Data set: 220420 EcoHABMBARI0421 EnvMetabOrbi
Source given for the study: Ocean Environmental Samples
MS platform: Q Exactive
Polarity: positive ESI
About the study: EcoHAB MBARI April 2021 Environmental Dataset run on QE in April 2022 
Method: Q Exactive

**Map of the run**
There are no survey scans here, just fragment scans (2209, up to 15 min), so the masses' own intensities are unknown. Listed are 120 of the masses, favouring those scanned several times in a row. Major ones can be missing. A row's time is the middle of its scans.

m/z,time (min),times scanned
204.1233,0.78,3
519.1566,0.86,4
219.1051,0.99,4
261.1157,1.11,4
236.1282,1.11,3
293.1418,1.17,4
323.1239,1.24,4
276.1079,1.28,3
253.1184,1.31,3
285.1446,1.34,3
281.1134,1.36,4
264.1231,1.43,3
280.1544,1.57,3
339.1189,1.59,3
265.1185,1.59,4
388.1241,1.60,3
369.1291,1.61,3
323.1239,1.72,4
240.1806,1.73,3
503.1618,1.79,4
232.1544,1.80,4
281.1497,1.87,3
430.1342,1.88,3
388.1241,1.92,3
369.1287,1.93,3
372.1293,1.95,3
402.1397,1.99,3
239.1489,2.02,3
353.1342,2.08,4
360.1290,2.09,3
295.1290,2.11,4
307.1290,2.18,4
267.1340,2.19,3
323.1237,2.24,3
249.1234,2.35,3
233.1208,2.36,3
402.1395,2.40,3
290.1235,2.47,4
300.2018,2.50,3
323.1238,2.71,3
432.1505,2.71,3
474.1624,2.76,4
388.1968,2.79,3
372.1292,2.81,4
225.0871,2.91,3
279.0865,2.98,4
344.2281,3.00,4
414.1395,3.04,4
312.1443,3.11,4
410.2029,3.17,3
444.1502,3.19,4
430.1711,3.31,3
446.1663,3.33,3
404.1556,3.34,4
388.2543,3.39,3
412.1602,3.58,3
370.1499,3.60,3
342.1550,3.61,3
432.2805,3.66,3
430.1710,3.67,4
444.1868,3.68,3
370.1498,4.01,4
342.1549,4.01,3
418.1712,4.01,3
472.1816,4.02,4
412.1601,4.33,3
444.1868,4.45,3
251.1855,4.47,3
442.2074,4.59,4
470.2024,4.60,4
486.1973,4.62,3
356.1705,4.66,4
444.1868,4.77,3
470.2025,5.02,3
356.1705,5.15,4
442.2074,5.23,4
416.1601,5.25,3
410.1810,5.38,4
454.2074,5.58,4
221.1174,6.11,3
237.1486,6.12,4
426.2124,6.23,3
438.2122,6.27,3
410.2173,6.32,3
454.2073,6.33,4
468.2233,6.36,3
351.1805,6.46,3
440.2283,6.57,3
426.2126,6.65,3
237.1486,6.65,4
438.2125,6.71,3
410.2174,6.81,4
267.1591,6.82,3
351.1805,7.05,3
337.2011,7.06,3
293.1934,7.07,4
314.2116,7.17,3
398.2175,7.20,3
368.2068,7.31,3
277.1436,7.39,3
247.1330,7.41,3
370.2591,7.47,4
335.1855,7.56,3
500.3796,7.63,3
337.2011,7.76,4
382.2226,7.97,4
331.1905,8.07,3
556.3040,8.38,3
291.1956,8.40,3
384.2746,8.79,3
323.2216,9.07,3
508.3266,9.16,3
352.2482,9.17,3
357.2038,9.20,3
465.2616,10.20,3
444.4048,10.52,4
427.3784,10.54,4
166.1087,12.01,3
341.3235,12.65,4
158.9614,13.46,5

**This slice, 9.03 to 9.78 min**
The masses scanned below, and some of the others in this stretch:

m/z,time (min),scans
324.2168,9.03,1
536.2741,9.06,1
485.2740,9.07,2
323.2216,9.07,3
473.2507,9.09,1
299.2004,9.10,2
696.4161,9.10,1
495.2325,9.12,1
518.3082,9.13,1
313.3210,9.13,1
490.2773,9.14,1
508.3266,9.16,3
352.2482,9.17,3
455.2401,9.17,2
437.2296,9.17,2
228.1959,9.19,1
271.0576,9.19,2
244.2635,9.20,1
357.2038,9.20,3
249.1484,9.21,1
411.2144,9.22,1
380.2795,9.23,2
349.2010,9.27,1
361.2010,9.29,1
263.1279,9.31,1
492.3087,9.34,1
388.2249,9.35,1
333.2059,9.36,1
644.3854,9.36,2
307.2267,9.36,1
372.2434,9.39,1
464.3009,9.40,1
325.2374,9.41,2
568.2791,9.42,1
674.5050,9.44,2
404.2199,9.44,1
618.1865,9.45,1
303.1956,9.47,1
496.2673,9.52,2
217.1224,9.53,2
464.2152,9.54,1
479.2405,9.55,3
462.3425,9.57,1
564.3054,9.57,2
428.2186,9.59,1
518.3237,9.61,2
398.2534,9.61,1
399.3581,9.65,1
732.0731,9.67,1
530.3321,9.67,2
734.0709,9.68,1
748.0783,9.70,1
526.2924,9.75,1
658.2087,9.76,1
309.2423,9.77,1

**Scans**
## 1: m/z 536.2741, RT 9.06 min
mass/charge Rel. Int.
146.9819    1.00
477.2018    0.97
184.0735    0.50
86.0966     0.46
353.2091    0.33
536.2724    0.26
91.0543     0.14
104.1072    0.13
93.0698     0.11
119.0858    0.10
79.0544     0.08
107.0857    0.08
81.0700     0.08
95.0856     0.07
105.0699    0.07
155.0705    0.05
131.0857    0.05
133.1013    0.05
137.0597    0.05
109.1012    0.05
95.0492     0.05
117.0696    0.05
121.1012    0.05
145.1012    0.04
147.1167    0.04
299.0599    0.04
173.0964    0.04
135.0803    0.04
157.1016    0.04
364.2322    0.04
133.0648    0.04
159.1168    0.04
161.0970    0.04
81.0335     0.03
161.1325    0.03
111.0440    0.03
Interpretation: Tentatively the lipid LPC 18:5 (C26H44NO7P, [M+Na]+). Another ion of the same compound would help confirm this.
Assigned peaks:
  79.0544 C6H7+
  81.0700 C6H9+
  86.0966 C5H12N+
  91.0543 C7H7+
  93.0698 C7H9+
  95.0492 C6H7O+
  95.0856 C7H11+
  104.1072 C5H14NO+
  105.0699 C8H9+
  107.0857 C8H11+
  109.1012 C8H13+
  117.0696 C9H9+
  119.0858 C9H11+
  121.1012 C9H13+
  131.0857 C10H11+
  133.1013 C10H13+
  137.0597 C8H9O2+
  145.1012 C11H13+
  146.9819 C2H5NaO4P+
  147.1167 C11H15+
  155.0705 C8H11O3+
  477.2018 C23H35NaO7P+
  536.2724 precursor

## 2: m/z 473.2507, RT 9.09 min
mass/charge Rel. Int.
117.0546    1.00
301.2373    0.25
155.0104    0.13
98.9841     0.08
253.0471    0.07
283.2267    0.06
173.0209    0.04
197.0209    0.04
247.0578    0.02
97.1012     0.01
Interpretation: Tentatively the lipid LPG 14:0;O (C20H41O10P, [M+H]+).
Assigned peaks:
  98.9841 H4O4P+
  117.0546 C5H9O3+
  155.0104 C3H8O5P+
  173.0209 C3H10O6P+
  197.0209 C5H10O6P+
  253.0471 C8H14O7P+
  283.2267 C17H31O3+
  301.2373 C17H33O4+

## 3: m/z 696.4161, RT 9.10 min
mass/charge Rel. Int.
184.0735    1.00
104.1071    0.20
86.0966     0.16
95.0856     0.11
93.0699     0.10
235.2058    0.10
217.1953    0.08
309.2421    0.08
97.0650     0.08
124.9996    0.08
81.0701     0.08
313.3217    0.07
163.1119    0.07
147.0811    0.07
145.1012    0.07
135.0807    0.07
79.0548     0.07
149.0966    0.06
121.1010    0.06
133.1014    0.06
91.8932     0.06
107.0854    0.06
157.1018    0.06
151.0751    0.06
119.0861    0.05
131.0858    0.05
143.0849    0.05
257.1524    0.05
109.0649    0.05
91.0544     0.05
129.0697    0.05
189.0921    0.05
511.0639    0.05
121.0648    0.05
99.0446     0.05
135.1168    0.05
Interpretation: Small ions: 163.1119 C11H15O+, 157.1018 C12H13+, 149.0966 C10H13O+, 145.1012 C11H13+, 135.0807 C9H11O+, 133.1014 C10H13+, 121.1010 C9H13+, 119.0861 C9H11+, 107.0854 C8H11+, 104.1071 C5H14NO+, 97.0650 C6H9O+, 95.0856 C7H11+, 93.0699 C7H9+, 86.0966 C5H12N+, 81.0701 C6H9+.

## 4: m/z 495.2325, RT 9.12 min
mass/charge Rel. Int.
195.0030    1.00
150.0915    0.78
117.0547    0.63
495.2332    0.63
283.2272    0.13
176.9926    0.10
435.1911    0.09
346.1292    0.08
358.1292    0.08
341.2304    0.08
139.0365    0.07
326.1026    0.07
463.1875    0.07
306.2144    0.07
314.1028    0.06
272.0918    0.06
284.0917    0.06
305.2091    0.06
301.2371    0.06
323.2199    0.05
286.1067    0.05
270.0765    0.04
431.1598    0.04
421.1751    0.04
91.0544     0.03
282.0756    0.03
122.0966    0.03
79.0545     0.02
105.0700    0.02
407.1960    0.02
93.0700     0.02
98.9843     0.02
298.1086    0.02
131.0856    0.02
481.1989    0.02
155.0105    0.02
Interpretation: Elutes with scan 2, and together they fit one molecule, C20H41O10P, as [M+H]+ there and [M+Na]+ here. Tentatively the lipid LPG 14:0;O (C20H41O10P, [M+Na]+).
Assigned peaks:
  117.0547 C5H9O3+
  139.0365 C5H8NaO3+
  176.9926 C3H7NaO5P+
  195.0030 C3H9NaO6P+
  283.2272 C17H31O3+
  301.2371 C17H33O4+
  323.2199 C17H32NaO4+
  341.2304 C17H34NaO5+
  495.2332 precursor

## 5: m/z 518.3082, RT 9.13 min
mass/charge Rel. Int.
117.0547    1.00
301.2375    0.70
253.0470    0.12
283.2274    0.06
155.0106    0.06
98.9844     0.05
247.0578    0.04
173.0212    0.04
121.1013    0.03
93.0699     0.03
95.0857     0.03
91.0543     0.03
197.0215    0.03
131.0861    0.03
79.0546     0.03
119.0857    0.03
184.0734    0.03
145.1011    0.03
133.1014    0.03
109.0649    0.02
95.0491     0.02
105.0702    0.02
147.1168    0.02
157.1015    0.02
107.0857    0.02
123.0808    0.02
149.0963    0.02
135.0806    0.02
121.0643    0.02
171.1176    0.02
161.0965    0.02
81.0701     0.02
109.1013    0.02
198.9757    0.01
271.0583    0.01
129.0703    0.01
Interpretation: Small ions: 117.0547 C5H9O3+. Candidate ion formulas, none certain: C27H45NNaO7+ 0.13.

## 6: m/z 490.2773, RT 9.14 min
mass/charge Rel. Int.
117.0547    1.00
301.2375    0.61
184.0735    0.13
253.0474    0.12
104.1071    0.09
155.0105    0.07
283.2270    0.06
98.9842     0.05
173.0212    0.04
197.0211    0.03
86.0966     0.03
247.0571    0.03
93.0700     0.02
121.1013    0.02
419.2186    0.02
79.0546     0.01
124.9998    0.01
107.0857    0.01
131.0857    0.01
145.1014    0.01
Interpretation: Comes out with scan 2, and together they fit one molecule, C20H41O10P, as [M+H]+ there and [M+NH4]+ here. The ion is then C20H45NO10P+.
Assigned peaks:
  98.9842 H4O4P+
  117.0547 C5H9O3+
  155.0105 C3H8O5P+
  184.0735 C5H15NO4P+
  253.0474 C8H14O7P+
  283.2270 C17H31O3+
  301.2375 C17H33O4+

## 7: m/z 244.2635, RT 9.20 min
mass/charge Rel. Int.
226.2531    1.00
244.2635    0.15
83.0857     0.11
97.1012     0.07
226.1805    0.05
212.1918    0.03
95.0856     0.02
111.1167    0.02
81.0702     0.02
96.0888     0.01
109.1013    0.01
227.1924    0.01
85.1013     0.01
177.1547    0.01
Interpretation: Tentatively the lipid SPB 15:0;O (C15H33NO, [M+H]+).
Assigned peaks:
  83.0857 C6H11+
  97.1012 C7H13+
  226.2531 C15H32N+
  244.2635 precursor

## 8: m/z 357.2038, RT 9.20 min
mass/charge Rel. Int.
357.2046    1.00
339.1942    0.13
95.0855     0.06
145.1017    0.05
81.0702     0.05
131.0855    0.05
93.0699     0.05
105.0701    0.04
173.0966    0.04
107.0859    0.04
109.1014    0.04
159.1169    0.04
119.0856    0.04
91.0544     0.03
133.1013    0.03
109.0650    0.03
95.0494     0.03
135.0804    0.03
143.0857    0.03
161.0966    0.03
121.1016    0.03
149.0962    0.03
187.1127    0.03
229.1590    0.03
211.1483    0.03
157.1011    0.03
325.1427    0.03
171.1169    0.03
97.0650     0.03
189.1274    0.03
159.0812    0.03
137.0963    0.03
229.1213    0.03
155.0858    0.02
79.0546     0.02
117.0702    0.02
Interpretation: C20H30NaO4+; most likely C20H30O4 as [M+Na]+. No structure assigned.
Assigned peaks:
  79.0546 C6H7+
  81.0702 C6H9+
  91.0544 C7H7+
  93.0699 C7H9+
  95.0494 C6H7O+
  95.0855 C7H11+
  97.0650 C6H9O+
  105.0701 C8H9+
  107.0859 C8H11+
  109.0650 C7H9O+
  109.1014 C8H13+
  117.0702 C9H9+
  119.0856 C9H11+
  121.1016 C9H13+
  131.0855 C10H11+
  133.1013 C10H13+
  135.0804 C9H11O+
  137.0963 C9H13O+
  143.0857 C11H11+
  145.1017 C11H13+
  149.0962 C10H13O+
  155.0858 C12H11+
  157.1011 C12H13+
  159.0812 C11H11O+
  159.1169 C12H15+
  161.0966 C11H13O+
  171.1169 C13H15+
  173.0966 C12H13O+
  187.1127 C13H15O+
  189.1274 C13H17O+
  211.1483 C16H19+
  229.1590 C16H21O+
  339.1942 C20H28NaO3+
  357.2046 precursor
Structure candidates for C20H30O4 [M+Na]+, most likely first:
  CC1=CC2C3C(CC(C)C4(C=C(C)C(O)C4(O)C1O)C2O)C3(C)C, p=0.06
  C=C1CC(O)C=C(C)CCC2C(=CCC3OC3(C)C)COC(O)C12, p=0.05
  other, p=0.89

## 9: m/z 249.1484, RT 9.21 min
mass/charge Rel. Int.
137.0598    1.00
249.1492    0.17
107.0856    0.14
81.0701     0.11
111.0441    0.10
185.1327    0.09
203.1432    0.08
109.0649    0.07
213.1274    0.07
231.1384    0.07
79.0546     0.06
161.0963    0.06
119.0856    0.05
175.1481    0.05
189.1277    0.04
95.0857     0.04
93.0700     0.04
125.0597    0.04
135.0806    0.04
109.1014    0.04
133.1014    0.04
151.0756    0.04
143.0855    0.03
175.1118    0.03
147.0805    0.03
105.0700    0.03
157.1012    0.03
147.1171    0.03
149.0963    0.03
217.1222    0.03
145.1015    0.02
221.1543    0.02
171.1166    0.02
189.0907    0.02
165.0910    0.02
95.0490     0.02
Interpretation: C15H21O3+; most likely C15H20O3 as [M+H]+. No structure assigned.
Assigned peaks:
  79.0546 C6H7+
  81.0701 C6H9+
  93.0700 C7H9+
  95.0857 C7H11+
  107.0856 C8H11+
  109.0649 C7H9O+
  111.0441 C6H7O2+
  119.0856 C9H11+
  125.0597 C7H9O2+
  137.0598 C8H9O2+
  161.0963 C11H13O+
  175.1481 C13H19+
  185.1327 C14H17+
  189.1277 C13H17O+
  203.1432 C14H19O+
  213.1274 C15H17O+
  231.1384 C15H19O2+
  249.1492 precursor

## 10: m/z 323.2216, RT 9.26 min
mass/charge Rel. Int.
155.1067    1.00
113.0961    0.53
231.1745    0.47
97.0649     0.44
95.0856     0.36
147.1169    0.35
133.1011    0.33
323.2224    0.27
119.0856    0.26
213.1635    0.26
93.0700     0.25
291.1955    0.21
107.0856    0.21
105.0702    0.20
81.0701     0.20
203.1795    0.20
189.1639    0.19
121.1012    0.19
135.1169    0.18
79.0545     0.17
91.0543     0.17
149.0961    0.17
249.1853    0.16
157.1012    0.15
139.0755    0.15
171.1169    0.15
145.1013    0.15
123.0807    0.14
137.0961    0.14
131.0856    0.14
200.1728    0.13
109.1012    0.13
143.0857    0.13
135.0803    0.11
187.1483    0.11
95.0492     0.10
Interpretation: Best ion formula, uncertain: C19H31O4+.
Assigned peaks:
  79.0545 C6H7+
  81.0701 C6H9+
  91.0543 C7H7+
  93.0700 C7H9+
  95.0492 C6H7O+
  95.0856 C7H11+
  97.0649 C6H9O+
  105.0702 C8H9+
  107.0856 C8H11+
  109.1012 C8H13+
  113.0961 C7H13O+
  119.0856 C9H11+
  121.1012 C9H13+
  123.0807 C8H11O+
  131.0856 C10H11+
  133.1011 C10H13+
  135.0803 C9H11O+
  135.1169 C10H15+
  137.0961 C9H13O+
  139.0755 C8H11O2+
  143.0857 C11H11+
  145.1013 C11H13+
  147.1169 C11H15+
  149.0961 C10H13O+
  155.1067 C9H15O2+
  157.1012 C12H13+
  171.1169 C13H15+
  187.1483 C14H19+
  189.1639 C14H21+
  203.1795 C15H23+
  213.1635 C16H21+
  231.1745 C16H23O+
  249.1853 C16H25O2+
  291.1955 C18H27O3+
  323.2224 precursor

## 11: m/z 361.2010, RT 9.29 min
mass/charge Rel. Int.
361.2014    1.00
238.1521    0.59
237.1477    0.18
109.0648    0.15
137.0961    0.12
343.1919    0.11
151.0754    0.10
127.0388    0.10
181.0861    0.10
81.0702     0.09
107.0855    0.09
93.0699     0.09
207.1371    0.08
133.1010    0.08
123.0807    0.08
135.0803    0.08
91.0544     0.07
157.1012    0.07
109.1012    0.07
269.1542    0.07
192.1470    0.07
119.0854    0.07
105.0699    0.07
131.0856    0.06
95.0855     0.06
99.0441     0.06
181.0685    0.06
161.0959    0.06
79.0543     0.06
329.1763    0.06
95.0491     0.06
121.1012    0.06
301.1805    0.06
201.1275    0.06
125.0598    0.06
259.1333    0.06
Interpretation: The ion is C21H29O5+.
Assigned peaks:
  79.0543 C6H7+
  81.0702 C6H9+
  91.0544 C7H7+
  93.0699 C7H9+
  95.0491 C6H7O+
  95.0855 C7H11+
  99.0441 C5H7O2+
  105.0699 C8H9+
  107.0855 C8H11+
  109.0648 C7H9O+
  109.1012 C8H13+
  119.0854 C9H11+
  121.1012 C9H13+
  123.0807 C8H11O+
  125.0598 C7H9O2+
  127.0388 C6H7O3+
  131.0856 C10H11+
  133.1010 C10H13+
  135.0803 C9H11O+
  137.0961 C9H13O+
  151.0754 C9H11O2+
  157.1012 C12H13+
  161.0959 C11H13O+
  181.0861 C10H13O3+
  201.1275 C14H17O+
  259.1333 C16H19O3+
  269.1542 C18H21O2+
  301.1805 C19H25O3+
  361.2014 precursor

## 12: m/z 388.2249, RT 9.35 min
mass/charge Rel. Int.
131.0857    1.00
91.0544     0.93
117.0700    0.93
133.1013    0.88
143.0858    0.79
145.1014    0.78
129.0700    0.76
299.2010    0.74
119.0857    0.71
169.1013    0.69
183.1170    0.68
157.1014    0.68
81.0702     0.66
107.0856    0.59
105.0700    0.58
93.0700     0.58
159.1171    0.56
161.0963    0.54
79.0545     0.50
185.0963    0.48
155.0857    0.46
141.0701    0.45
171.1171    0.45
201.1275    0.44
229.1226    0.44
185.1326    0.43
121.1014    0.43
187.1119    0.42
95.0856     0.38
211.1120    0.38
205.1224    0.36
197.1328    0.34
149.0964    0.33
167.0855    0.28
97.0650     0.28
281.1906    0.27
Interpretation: Small ions: 171.1171 C13H15+, 169.1013 C13H13+, 159.1171 C12H15+, 157.1014 C12H13+, 155.0857 C12H11+, 149.0964 C10H13O+, 145.1014 C11H13+, 143.0858 C11H11+, 141.0701 C11H9+, 133.1013 C10H13+, 131.0857 C10H11+, 129.0700 C10H9+, 121.1014 C9H13+, 119.0857 C9H11+, 117.0700 C9H9+, 107.0856 C8H11+, 105.0700 C8H9+, 97.0650 C6H9O+, 95.0856 C7H11+, 93.0700 C7H9+, 91.0544 C7H7+, 81.0702 C6H9+, 79.0545 C6H7+. Candidate ion formulas, none certain: C19H35NO5P+ 0.18.

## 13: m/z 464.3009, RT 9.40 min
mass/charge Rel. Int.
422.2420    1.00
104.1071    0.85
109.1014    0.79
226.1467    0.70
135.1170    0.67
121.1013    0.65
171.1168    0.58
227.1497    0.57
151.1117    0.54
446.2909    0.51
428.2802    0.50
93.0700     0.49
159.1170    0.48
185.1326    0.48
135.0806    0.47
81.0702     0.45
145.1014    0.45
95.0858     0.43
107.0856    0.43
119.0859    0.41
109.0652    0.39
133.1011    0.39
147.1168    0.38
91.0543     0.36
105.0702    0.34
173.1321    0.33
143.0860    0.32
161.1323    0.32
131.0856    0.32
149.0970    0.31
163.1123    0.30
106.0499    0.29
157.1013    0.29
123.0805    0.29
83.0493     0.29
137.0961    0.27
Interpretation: The ion is C26H42NO6+.
Assigned peaks:
  81.0702 C6H9+
  83.0493 C5H7O+
  91.0543 C7H7+
  93.0700 C7H9+
  95.0858 C7H11+
  104.1071 C5H14NO+
  105.0702 C8H9+
  106.0499 C3H8NO3+
  107.0856 C8H11+
  109.0652 C7H9O+
  109.1014 C8H13+
  119.0859 C9H11+
  121.1013 C9H13+
  123.0805 C8H11O+
  131.0856 C10H11+
  133.1011 C10H13+
  135.0806 C9H11O+
  135.1170 C10H15+
  137.0961 C9H13O+
  143.0860 C11H11+
  145.1014 C11H13+
  147.1168 C11H15+
  149.0970 C10H13O+
  151.1117 C10H15O+
  157.1013 C12H13+
  159.1170 C12H15+
  161.1323 C12H17+
  163.1123 C11H15O+
  171.1168 C13H15+
  173.1321 C13H17+
  185.1326 C14H17+
  428.2802 C26H38NO4+
  446.2909 C26H40NO5+

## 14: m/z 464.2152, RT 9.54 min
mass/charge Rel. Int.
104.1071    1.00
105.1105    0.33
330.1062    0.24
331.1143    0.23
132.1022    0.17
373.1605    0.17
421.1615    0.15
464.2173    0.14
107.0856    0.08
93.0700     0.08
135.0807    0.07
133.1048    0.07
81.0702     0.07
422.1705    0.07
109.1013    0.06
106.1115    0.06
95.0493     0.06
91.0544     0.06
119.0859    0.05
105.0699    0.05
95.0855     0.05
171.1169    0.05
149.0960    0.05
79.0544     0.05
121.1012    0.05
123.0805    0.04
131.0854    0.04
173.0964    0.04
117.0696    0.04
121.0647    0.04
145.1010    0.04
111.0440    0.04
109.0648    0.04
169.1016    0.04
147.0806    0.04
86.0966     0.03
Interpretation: Small ions: 135.0807 C9H11O+, 132.1022 C6H14NO2+, 119.0859 C9H11+, 109.1013 C8H13+, 107.0856 C8H11+, 105.0699 C8H9+, 104.1071 C5H14NO+, 95.0855 C7H11+, 95.0493 C6H7O+, 93.0700 C7H9+, 91.0544 C7H7+, 81.0702 C6H9+.

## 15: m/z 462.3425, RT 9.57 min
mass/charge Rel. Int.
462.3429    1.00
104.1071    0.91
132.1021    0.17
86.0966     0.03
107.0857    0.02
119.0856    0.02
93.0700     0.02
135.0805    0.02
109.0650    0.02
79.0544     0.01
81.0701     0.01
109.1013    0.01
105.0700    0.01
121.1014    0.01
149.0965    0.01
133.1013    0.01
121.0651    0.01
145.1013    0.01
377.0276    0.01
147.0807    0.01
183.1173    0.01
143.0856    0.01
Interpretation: [M+H]+ of C24H47NO7; a weak lead is LDGCC 14:0, CCCCCCCCCCCCCC(=O)OCC(O)COC(OCC[N+](C)(C)C)C(=O)[O-] or something close to it.
Assigned peaks:
  104.1071 C5H14NO+
  132.1021 C6H14NO2+
  462.3429 precursor

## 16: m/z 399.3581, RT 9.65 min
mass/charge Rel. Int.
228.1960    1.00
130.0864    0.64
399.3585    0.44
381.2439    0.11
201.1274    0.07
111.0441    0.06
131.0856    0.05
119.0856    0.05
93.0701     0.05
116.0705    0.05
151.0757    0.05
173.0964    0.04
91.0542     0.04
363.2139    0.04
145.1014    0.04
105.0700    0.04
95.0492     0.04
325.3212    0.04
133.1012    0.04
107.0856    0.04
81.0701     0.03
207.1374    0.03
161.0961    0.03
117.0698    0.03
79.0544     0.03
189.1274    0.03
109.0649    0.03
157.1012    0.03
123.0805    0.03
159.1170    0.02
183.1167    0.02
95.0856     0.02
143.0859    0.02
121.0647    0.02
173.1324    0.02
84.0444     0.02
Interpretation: C23H47N2O3+; most likely C23H46N2O3 as [M+H]+. No structure assigned.
Assigned peaks:
  91.0542 C7H7+
  93.0701 C7H9+
  95.0492 C6H7O+
  105.0700 C8H9+
  111.0441 C6H7O2+
  116.0705 C5H10NO2+
  119.0856 C9H11+
  130.0864 C6H12NO2+
  131.0856 C10H11+
  145.1014 C11H13+
  151.0757 C9H11O2+
  173.0964 C12H13O+
  201.1274 C14H17O+
  228.1960 C13H26NO2+
  399.3585 precursor

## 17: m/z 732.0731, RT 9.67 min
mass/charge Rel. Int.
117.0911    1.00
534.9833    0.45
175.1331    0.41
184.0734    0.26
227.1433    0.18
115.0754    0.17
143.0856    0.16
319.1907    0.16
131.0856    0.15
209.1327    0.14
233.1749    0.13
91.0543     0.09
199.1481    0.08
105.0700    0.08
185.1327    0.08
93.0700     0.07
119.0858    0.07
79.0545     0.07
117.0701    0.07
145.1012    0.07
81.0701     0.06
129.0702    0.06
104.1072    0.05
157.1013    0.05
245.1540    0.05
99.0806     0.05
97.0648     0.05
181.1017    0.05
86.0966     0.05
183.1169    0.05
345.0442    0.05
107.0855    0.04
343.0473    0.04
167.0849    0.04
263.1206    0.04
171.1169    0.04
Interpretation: Small ions: 157.1013 C12H13+, 145.1012 C11H13+, 143.0856 C11H11+, 131.0856 C10H11+, 129.0702 C10H9+, 119.0858 C9H11+, 117.0911 C6H13O2+, 117.0701 C9H9+, 115.0754 C6H11O2+, 105.0700 C8H9+, 104.1072 C5H14NO+, 99.0806 C6H11O+, 97.0648 C6H9O+, 93.0700 C7H9+, 91.0543 C7H7+, 81.0701 C6H9+, 79.0545 C6H7+. Candidate ion formulas, none certain: C27H28NO19P2+ 0.13.

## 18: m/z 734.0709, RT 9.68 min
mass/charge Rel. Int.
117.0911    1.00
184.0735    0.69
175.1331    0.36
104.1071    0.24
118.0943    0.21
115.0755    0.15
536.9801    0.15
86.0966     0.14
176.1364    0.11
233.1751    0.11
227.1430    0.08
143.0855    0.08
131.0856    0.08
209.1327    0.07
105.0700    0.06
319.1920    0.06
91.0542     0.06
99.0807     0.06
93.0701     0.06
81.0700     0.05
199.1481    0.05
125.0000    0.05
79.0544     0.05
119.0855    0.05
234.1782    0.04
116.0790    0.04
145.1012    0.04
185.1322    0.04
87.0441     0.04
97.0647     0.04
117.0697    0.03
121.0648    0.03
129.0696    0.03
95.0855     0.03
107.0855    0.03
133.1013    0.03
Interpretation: Small ions: 143.0855 C11H11+, 131.0856 C10H11+, 117.0911 C6H13O2+, 115.0755 C6H11O2+, 105.0700 C8H9+, 104.1071 C5H14NO+, 99.0807 C6H11O+, 93.0701 C7H9+, 91.0542 C7H7+, 86.0966 C5H12N+, 81.0700 C6H9+.

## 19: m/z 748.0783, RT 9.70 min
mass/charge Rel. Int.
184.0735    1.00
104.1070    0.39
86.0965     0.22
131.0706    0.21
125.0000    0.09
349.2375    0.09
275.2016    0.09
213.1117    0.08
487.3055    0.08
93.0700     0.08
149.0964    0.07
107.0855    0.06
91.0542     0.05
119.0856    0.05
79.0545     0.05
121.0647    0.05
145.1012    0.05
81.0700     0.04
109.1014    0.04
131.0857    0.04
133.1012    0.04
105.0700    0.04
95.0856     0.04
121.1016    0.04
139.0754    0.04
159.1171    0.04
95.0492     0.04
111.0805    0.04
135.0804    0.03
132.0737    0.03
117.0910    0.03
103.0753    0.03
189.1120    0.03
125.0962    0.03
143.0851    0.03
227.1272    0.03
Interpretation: Small ions: 149.0964 C10H13O+, 131.0706 C6H11O3+, 119.0856 C9H11+, 107.0855 C8H11+, 104.1070 C5H14NO+, 93.0700 C7H9+, 91.0542 C7H7+, 86.0965 C5H12N+, 79.0545 C6H7+.

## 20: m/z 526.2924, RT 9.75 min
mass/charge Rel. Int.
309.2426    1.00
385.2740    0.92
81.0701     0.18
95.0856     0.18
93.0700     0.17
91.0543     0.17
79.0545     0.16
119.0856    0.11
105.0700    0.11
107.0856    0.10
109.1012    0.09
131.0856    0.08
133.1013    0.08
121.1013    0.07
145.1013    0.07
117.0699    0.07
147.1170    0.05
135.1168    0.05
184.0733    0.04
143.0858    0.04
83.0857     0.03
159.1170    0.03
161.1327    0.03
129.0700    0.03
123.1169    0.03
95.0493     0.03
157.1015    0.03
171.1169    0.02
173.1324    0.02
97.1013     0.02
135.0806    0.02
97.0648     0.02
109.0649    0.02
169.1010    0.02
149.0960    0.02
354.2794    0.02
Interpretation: [M+H]+ of LPE 22:6, C27H44NO7P (rule-based lipid annotation).
Assigned peaks:
  79.0545 C6H7+
  81.0701 C6H9+
  91.0543 C7H7+
  93.0700 C7H9+
  95.0856 C7H11+
  105.0700 C8H9+
  107.0856 C8H11+
  109.1012 C8H13+
  117.0699 C9H9+
  119.0856 C9H11+
  121.1013 C9H13+
  131.0856 C10H11+
  133.1013 C10H13+
  135.1168 C10H15+
  145.1013 C11H13+
  147.1170 C11H15+
  309.2426 C19H33O3+
  385.2740 C25H37O3+

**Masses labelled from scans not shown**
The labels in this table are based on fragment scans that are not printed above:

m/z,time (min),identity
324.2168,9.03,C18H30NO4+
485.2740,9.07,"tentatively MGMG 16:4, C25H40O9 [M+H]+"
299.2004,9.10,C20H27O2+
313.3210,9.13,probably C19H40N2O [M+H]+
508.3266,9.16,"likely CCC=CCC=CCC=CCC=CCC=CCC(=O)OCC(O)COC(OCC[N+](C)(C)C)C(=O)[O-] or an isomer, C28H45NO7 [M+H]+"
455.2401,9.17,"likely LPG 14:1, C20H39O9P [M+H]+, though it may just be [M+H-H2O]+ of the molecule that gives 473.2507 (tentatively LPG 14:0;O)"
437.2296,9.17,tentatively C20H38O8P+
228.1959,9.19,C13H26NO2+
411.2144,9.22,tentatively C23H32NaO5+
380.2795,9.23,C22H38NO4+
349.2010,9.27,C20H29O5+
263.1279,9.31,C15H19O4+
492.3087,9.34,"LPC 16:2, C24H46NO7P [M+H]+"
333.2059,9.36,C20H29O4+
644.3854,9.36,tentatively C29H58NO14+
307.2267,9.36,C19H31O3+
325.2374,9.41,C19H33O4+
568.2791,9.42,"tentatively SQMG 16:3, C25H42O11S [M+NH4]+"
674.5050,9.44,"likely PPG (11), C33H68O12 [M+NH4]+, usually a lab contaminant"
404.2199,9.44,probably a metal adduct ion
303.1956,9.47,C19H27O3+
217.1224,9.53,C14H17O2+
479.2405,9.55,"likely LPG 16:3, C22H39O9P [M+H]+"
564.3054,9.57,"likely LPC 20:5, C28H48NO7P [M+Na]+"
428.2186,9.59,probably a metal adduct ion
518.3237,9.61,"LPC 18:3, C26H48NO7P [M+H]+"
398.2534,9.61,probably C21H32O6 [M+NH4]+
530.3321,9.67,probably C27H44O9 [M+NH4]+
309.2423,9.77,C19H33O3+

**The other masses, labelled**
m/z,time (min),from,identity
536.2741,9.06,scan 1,"tentatively LPC 18:5, C26H44NO7P [M+Na]+"
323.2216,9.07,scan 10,tentatively C19H31O4+
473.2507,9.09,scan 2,"tentatively LPG 14:0;O, C20H41O10P [M+H]+"
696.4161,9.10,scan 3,not assigned
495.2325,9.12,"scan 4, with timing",probably [M+Na]+ of the molecule that gives 473.2507 (tentatively LPG 14:0;O)
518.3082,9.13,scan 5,not assigned
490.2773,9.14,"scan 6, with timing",probably [M+NH4]+ of the molecule that gives 473.2507 (tentatively LPG 14:0;O)
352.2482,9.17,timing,probably [M+NH4]+ of the molecule that gives 357.2038 (C20H30O4)
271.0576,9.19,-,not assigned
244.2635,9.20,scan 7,"tentatively SPB 15:0;O, C15H33NO [M+H]+"
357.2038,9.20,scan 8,probably C20H30O4 [M+Na]+
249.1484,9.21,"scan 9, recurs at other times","probably C15H20O3 [M+H]+ (perhaps background, or a peak's tail)"
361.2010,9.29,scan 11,C21H29O5+
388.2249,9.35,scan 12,not assigned
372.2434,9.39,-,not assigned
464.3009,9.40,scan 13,C26H42NO6+
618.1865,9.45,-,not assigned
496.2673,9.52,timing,probably [M+NH4]+ of the molecule that gives 479.2405 (likely LPG 16:3)
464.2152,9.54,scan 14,not assigned
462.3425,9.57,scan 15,"tentatively LDGCC 14:0 or an isomer, C24H47NO7 [M+H]+"
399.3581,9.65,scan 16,probably C23H46N2O3 [M+H]+
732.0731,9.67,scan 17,not assigned
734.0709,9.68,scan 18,not assigned
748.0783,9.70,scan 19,not assigned
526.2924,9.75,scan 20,"LPE 22:6, C27H44NO7P [M+H]+"
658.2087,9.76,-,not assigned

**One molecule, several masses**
- At 9.09 min, 3 masses probably come from one molecule, tentatively LPG 14:0;O (C20H41O10P): 473.2507 [M+H]+, 495.2325 [M+Na]+ and 490.2773 [M+NH4]+.
- At 9.20 min, 2 masses probably come from one molecule, C20H30O4: 357.2038 [M+Na]+ and 352.2482 [M+NH4]+.
- At 9.55 min, 2 masses probably come from one molecule, likely LPG 16:3 (C22H39O9P): 479.2405 [M+H]+ and 496.2673 [M+NH4]+.